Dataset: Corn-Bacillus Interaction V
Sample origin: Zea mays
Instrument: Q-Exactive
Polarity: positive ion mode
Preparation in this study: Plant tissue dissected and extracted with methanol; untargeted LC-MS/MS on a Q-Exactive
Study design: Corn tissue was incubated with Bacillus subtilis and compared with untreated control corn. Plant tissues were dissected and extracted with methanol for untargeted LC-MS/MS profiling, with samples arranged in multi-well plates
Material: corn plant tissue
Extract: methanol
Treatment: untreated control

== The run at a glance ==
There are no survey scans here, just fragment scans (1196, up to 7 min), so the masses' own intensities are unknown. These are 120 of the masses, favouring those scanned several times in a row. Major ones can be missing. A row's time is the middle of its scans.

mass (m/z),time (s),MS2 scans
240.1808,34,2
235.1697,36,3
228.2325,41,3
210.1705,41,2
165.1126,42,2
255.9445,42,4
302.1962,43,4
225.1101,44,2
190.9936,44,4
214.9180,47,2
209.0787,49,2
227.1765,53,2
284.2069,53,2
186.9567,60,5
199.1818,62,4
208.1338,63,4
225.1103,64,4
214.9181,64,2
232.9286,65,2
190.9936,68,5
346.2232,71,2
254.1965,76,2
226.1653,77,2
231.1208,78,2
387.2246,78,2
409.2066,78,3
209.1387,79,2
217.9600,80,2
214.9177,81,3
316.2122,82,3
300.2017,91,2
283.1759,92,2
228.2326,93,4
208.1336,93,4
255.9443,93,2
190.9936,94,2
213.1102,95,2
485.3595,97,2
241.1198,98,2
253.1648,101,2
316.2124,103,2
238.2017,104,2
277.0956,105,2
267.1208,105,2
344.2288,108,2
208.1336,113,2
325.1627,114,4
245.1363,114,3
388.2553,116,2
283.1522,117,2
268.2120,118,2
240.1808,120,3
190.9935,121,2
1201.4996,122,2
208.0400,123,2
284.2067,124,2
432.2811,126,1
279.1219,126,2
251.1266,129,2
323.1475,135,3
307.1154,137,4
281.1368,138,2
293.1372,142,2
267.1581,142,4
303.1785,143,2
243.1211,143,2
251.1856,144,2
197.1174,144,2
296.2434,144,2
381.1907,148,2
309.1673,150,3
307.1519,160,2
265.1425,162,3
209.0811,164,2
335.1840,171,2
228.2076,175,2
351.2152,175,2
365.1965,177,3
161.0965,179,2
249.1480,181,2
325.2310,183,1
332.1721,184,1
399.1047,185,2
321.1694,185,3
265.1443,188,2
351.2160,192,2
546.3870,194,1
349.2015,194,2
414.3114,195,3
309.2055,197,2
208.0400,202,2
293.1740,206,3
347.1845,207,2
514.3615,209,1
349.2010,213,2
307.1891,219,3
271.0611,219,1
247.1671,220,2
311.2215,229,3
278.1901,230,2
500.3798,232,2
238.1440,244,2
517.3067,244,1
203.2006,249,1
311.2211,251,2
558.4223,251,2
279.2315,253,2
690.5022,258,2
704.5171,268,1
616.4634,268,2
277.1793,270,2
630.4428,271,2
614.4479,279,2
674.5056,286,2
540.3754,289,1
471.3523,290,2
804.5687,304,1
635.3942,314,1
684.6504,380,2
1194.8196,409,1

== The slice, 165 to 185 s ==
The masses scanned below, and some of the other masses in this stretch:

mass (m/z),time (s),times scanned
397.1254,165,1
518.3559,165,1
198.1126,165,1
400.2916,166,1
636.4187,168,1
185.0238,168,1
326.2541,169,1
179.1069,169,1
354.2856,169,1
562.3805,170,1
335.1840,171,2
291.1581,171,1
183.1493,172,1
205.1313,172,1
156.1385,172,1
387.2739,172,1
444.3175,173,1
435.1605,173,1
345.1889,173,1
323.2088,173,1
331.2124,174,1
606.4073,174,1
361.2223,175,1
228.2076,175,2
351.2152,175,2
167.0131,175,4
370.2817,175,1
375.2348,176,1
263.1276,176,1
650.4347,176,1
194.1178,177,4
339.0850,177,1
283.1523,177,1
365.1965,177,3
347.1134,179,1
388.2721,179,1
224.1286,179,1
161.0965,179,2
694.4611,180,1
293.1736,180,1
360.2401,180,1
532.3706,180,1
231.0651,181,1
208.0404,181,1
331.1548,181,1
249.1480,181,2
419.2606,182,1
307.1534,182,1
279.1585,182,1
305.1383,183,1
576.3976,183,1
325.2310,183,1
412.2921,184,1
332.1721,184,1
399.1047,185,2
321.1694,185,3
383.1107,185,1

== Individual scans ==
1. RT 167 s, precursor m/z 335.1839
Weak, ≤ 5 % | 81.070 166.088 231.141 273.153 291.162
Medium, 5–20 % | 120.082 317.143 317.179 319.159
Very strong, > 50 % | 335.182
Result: Low-mass fragments fit 81.070 C6H9+.

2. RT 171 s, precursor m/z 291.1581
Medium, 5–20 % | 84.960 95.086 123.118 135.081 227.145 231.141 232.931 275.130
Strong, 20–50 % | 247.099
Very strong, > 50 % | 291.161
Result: Tentative composition C17H23O4+. This scan alone may not settle the call.

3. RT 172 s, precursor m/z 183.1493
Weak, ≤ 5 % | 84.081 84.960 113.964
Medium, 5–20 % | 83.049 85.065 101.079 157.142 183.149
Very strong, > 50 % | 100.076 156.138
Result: Ion C10H19N2O+, likely [M+H]+ of C10H18N2O; structure open.
Peaks: 83.049: C5H7O+ (loss of C5H12N2) | 85.065: C5H9O+ (loss of C5H10N2) | 100.076: C5H10NO+ (loss of C5H9N) | 156.138: C9H18NO+ (loss of HCN) | 183.149: C10H19N2O+ precursor

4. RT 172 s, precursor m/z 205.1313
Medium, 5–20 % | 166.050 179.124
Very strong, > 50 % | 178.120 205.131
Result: Elutes with scan 3, and together they fit one molecule, C10H18N2O, as [M+H]+ there and [M+Na]+ here. That would make the ion C10H18N2NaO+.
Peaks: 178.120: C9H17NNaO+ (loss of HCN) | 205.131: C10H18N2NaO+ precursor

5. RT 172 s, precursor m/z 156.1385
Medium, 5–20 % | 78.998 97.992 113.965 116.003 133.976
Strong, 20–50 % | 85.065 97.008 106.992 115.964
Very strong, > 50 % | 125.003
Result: The ion is C9H18NO+. Possibly formed in the source. Much of the strong signal is not assigned to this ion.

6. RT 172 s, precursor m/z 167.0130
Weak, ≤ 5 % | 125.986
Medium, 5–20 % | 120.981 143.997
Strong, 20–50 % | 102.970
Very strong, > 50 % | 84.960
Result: Likely calcium adduct ion: CaC5H7N2O2+.

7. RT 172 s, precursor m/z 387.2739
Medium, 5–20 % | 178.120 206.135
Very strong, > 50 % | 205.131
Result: Comes out with scan 3, and the two masses fit one molecule, C10H18N2O, as [M+H]+ there and [2M+Na]+ here. So this ion is probably C20H36N4NaO2+.
Peaks: 178.120: C9H17NNaO+ | 205.131: C10H18N2NaO+ (loss of C10H18N2O)

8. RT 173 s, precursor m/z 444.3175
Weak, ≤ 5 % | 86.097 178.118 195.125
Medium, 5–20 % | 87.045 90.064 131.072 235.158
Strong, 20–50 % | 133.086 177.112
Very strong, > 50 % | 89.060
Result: Ion C20H46NO9+, likely [M+NH4]+ of C20H42O9; structure open.
Peaks: 87.045: C4H7O2+ | 89.060: C4H9O2+ | 133.086: C6H13O3+ | 177.112: C8H17O4+
Ranked candidates for C20H42O9 [M+NH4]+: CC(O)COC(C)COC(C)COC(C)COCCOCCOCCOCCO (in silico), p=12% | CC(CO)OCC(C)OCC(C)OCC(C)OCCOCCOCCOCCO (in silico), p=9% | not listed, p=79%

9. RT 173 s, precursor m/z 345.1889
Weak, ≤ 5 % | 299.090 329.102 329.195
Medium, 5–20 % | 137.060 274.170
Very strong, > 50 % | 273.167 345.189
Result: Ion C15H30NaO7+, likely [M+Na]+ of C15H30O7; structure open.
Peaks: 137.060: C8H9O2+ | 273.167: C12H26NaO5+ (loss of C3H4O2) | 345.189: C15H30NaO7+ precursor
Ranked candidates for C15H30O7 [M+Na]+: CCCCOCCOCCOCCOCCOCCC(=O)O, p=48% | CC(O)COC(C)COC(C)COC(C)COCCC(=O)O, p=8% | not listed, p=44%

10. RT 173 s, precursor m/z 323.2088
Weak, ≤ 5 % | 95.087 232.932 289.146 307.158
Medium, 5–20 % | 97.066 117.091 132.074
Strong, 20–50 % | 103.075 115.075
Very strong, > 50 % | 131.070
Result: Ion C15H31O7+, likely [M+H]+ of C15H30O7; structure open. Another ion of the same compound would help confirm this.
Peaks: 97.066: C6H9O+ | 103.075: C5H11O2+ | 115.075: C6H11O2+ | 117.091: C6H13O2+ | 131.070: C6H11O3+ (loss of C9H20O4)

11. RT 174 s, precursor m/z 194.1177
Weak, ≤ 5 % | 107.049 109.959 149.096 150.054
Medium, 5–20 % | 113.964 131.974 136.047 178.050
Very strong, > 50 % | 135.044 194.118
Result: Tentative composition C11H16NO2+.
Peaks: 107.049: C7H7O+ (loss of C4H9NO) | 135.044: C8H7O2+ (loss of C3H9N) | 149.096: C10H13O+ (loss of CH3NO) | 150.054: C8H8NO2+ (loss of C3H8) | 194.118: C11H16NO2+ precursor

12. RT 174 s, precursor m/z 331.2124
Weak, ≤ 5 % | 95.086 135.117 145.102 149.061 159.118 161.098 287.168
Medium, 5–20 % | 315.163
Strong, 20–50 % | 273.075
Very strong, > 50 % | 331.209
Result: Low-mass fragments fit 135.117 C10H15+, 95.086 C7H11+.

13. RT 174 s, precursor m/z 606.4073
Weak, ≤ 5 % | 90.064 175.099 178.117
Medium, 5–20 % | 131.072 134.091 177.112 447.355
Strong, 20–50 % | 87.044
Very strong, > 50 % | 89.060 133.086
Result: Ion C27H60NO13+, likely [M+NH4]+ of C27H56O13; structure open.
Peaks: 87.044: C4H7O2+ | 89.060: C4H9O2+ | 133.086: C6H13O3+ | 177.112: C8H17O4+

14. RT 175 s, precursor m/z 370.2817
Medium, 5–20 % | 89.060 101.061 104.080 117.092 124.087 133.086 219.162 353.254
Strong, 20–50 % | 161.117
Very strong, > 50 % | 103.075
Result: Ion C17H40NO7+, likely [M+NH4]+ of C17H36O7; structure open. This scan alone may not settle the call.
Peaks: 89.060: C4H9O2+ | 101.061: C5H9O2+ | 103.075: C5H11O2+ | 133.086: C6H13O3+ | 161.117: C8H17O3+ | 353.254: C17H37O7+ (loss of NH3)

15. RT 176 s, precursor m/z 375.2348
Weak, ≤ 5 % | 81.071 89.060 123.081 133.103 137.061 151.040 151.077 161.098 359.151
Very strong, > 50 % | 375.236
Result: Tentative composition C17H36NaO7+. Another ion of the same compound would help confirm this.

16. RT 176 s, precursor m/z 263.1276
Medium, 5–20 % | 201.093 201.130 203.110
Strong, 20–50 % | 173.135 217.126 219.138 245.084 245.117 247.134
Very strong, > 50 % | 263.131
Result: Mass differences fit H2O to 245.117, CO2 to 219.138. Ranked ion formulas (unconfirmed): C15H19O4+, score 0.75. If C15H19O4+: assigned ions: 245.117 C15H17O3+, 219.138 C14H19O2+.

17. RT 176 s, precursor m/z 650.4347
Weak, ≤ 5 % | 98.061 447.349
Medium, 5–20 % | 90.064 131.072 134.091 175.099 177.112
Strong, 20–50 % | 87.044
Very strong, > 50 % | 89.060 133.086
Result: Ion C29H64NO14+, likely [M+NH4]+ of C29H60O14; structure open.
Peaks: 87.044: C4H7O2+ | 89.060: C4H9O2+ | 133.086: C6H13O3+ | 177.112: C8H17O4+

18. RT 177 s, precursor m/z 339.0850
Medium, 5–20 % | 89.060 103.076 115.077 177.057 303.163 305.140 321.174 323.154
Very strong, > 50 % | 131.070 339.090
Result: Low-mass fragments fit 131.070 C6H11O3+, 89.060 C4H9O2+.

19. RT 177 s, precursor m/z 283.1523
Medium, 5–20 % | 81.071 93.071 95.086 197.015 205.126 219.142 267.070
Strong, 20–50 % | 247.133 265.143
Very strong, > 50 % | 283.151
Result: Tentative composition C13H24NaO5+. This scan alone may not settle the call.

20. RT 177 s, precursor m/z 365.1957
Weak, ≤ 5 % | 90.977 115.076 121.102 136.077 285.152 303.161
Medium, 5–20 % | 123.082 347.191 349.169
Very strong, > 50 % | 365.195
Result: The ion is C20H29O6+.

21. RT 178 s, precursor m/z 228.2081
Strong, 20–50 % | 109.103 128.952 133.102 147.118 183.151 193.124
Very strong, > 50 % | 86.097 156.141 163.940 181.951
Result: Tentative composition C12H26N3O+. This scan alone may not settle the call.

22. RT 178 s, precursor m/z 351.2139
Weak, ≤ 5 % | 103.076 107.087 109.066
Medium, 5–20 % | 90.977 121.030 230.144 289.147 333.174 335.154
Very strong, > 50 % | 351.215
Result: Low-mass fragments fit 109.066 C7H9O+, 103.076 C5H11O2+.

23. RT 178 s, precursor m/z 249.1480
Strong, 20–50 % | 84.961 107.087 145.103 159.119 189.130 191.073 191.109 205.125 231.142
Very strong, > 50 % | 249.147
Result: No confident match or formula.

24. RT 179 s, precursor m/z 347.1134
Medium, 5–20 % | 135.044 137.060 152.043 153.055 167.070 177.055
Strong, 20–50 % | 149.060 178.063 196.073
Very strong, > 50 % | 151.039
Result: Ion C18H19O7+, likely [M+H]+ of C18H18O7; structure open.
Peaks: 135.044: C8H7O2+ | 137.060: C8H9O2+ | 149.060: C9H9O2+ (loss of C9H10O5) | 151.039: C8H7O3+ (loss of C10H12O4) | 153.055: C8H9O3+ (loss of C10H10O4) | 167.070: C9H11O3+ (loss of C9H8O4) | 177.055: C10H9O3+ (loss of C8H10O4) | 178.063: C10H10O3+• | 196.073: C10H12O4+•
Ranked candidates for C18H18O7 [M+H]+: COc1cc(C(=O)C(CO)Oc2ccc(C=O)cc2OC)ccc1O (in silico), p=16% | not listed, p=84%

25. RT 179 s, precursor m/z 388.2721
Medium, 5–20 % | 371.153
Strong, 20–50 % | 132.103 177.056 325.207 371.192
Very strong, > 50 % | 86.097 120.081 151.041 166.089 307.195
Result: Low-mass fragments fit 120.081 C8H10N+, 86.097 C5H12N+.

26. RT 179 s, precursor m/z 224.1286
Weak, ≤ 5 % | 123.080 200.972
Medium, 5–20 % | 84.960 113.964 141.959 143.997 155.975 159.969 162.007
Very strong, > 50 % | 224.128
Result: Tentative composition C12H18NO3+. This spectrum alone may not be enough to confirm it.

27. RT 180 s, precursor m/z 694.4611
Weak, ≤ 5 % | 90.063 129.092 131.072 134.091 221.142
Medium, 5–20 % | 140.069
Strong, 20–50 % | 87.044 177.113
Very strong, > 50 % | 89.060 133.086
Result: Ion C31H68NO15+, likely [M+NH4]+ of C31H64O15; structure open.
Peaks: 87.044: C4H7O2+ | 89.060: C4H9O2+ | 133.086: C6H13O3+ | 177.113: C8H17O4+

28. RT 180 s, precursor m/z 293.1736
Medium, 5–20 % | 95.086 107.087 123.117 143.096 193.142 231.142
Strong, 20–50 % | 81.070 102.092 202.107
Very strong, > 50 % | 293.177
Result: Low-mass fragments fit 123.117 C9H15+, 102.092 C5H12NO+, 95.086 C7H11+, 81.070 C6H9+.

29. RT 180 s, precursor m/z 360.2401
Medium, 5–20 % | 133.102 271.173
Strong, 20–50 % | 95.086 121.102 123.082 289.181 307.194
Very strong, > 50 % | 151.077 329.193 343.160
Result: Low-mass fragments fit 95.086 C7H11+.

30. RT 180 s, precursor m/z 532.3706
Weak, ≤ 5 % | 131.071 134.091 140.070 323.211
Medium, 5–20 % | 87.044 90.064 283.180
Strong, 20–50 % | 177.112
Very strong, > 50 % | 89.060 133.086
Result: Ion C24H54NO11+, likely [M+NH4]+ of C24H50O11; structure open.
Peaks: 87.044: C4H7O2+ | 89.060: C4H9O2+ | 133.086: C6H13O3+ | 177.112: C8H17O4+
Ranked candidates for C24H50O11 [M+NH4]+: CC(CO)OCC(C)OCC(C)OCC(C)OCCOCCOCCOCCOCCOCCO (in silico), p=8% | CCCCOCCOCCOCCOCCOCCOCCOCCOCCOCCOCCO, p=8% | CCC(C)OCCOCCOCCOCCOCCOCCOCCOCCOCCOCCO, p=4% | not listed, p=80%

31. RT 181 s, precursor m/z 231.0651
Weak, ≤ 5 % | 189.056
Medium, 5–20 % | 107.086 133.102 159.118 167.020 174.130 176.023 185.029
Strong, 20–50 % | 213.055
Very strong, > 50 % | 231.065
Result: Tentative composition C13H11O4+.

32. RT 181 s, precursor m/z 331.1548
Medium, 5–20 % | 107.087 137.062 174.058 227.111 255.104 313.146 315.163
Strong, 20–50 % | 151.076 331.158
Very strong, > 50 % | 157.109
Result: The ion is C19H23O5+. This scan alone may not settle the call. Much of the strong signal is not assigned to this ion.

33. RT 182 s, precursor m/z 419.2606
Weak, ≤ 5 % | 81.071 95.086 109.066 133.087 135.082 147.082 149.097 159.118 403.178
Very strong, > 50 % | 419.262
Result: Tentative composition C25H39O3S+. This scan alone may not settle the call.

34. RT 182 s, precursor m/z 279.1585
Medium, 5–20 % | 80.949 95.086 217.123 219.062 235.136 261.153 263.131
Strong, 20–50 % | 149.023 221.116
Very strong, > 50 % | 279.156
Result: Low-mass fragments fit 95.086 C7H11+.

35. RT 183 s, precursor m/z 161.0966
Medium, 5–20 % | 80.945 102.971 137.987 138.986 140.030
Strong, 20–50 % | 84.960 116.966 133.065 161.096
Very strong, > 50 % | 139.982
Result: Tentative composition C11H13O+. Possibly formed in the source. Much of the strong signal is not assigned to this ion.

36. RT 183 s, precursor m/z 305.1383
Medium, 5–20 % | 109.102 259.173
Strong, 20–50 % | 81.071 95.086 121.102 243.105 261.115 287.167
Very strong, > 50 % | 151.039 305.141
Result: Low-mass fragments fit 109.102 C8H13+, 95.086 C7H11+, 81.071 C6H9+.

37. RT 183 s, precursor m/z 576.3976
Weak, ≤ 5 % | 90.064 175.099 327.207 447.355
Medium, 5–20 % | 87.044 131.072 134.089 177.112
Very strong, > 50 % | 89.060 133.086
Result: Ion C26H58NO12+, likely [M+NH4]+ of C26H54O12; structure open.
Peaks: 87.044: C4H7O2+ | 89.060: C4H9O2+ | 133.086: C6H13O3+ | 177.112: C8H17O4+
Ranked candidates for C26H54O12 [M+NH4]+: COCCOCCOCCOCCOCCOCCOCCOCCOCCOCCOCCOC(C)C, p=21% | CCCOCCOCCOCCOCCOCCOCCOCCOCCOCCOCCOCCOC, p=9% | CCCOCCOCCOCCOCC(COCCOCCOCCOC)OCCOCCOCCOC, p=4% | not listed, p=66%

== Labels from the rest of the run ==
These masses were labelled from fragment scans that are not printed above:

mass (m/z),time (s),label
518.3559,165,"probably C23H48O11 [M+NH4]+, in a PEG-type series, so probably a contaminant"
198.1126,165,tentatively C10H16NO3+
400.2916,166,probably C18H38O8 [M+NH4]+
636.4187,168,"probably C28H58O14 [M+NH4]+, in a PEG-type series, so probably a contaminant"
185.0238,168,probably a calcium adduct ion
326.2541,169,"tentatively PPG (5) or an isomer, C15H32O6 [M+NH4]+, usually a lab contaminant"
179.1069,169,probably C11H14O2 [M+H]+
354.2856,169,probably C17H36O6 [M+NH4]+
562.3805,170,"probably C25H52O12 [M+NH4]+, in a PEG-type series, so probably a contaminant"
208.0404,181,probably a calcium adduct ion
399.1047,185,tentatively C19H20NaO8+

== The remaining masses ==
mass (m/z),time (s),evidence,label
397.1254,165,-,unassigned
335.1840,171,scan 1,unassigned
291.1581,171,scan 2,tentatively C17H23O4+
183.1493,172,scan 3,probably C10H18N2O [M+H]+
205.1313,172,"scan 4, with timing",probably [M+Na]+ of the molecule that gives 183.1493 (C10H18N2O)
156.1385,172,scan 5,probably C9H18NO+ (the spectrum may be mixed)
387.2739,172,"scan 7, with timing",probably [2M+Na]+ of the molecule that gives 183.1493 (C10H18N2O)
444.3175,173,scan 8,probably C20H42O9 [M+NH4]+
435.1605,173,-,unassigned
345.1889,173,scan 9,probably C15H30O7 [M+Na]+
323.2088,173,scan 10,probably C15H30O7 [M+H]+
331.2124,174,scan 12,unassigned
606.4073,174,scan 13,"probably C27H56O13 [M+NH4]+, in a PEG-type series, so probably a contaminant"
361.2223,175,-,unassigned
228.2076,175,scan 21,tentatively C12H26N3O+
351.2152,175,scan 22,unassigned
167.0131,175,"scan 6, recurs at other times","probably a calcium adduct ion (perhaps background, or a peak's tail)"
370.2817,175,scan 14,probably C17H36O7 [M+NH4]+
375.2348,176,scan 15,tentatively C17H36NaO7+
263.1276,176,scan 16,unassigned
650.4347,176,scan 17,"probably C29H60O14 [M+NH4]+, in a PEG-type series, so probably a contaminant"
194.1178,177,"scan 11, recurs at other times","tentatively C11H16NO2+ (perhaps background, or a peak's tail)"
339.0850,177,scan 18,unassigned
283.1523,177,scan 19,tentatively C13H24NaO5+
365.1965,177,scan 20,probably C20H29O6+
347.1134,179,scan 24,probably C18H18O7 [M+H]+
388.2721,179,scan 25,unassigned
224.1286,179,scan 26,tentatively C12H18NO3+
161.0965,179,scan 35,tentatively C11H13O+ (the spectrum may be mixed)
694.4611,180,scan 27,"probably C31H64O15 [M+NH4]+, in a PEG-type series, so probably a contaminant"
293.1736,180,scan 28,unassigned
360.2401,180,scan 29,unassigned
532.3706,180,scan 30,"probably C24H50O11 [M+NH4]+, in a PEG-type series, so probably a contaminant"
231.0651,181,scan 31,tentatively C13H11O4+
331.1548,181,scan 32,probably C19H23O5+ (the spectrum may be mixed)
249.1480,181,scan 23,unassigned
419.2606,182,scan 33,tentatively C25H39O3S+
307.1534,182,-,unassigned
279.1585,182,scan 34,unassigned
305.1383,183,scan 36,unassigned
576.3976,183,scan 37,"probably C26H54O12 [M+NH4]+, in a PEG-type series, so probably a contaminant"
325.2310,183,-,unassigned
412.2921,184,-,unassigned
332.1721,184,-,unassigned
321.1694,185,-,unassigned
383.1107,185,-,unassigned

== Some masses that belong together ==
- At 172 s, 3 masses probably come from one molecule, C10H18N2O: 183.1493 [M+H]+, 205.1313 [M+Na]+ and 387.2739 [2M+Na]+.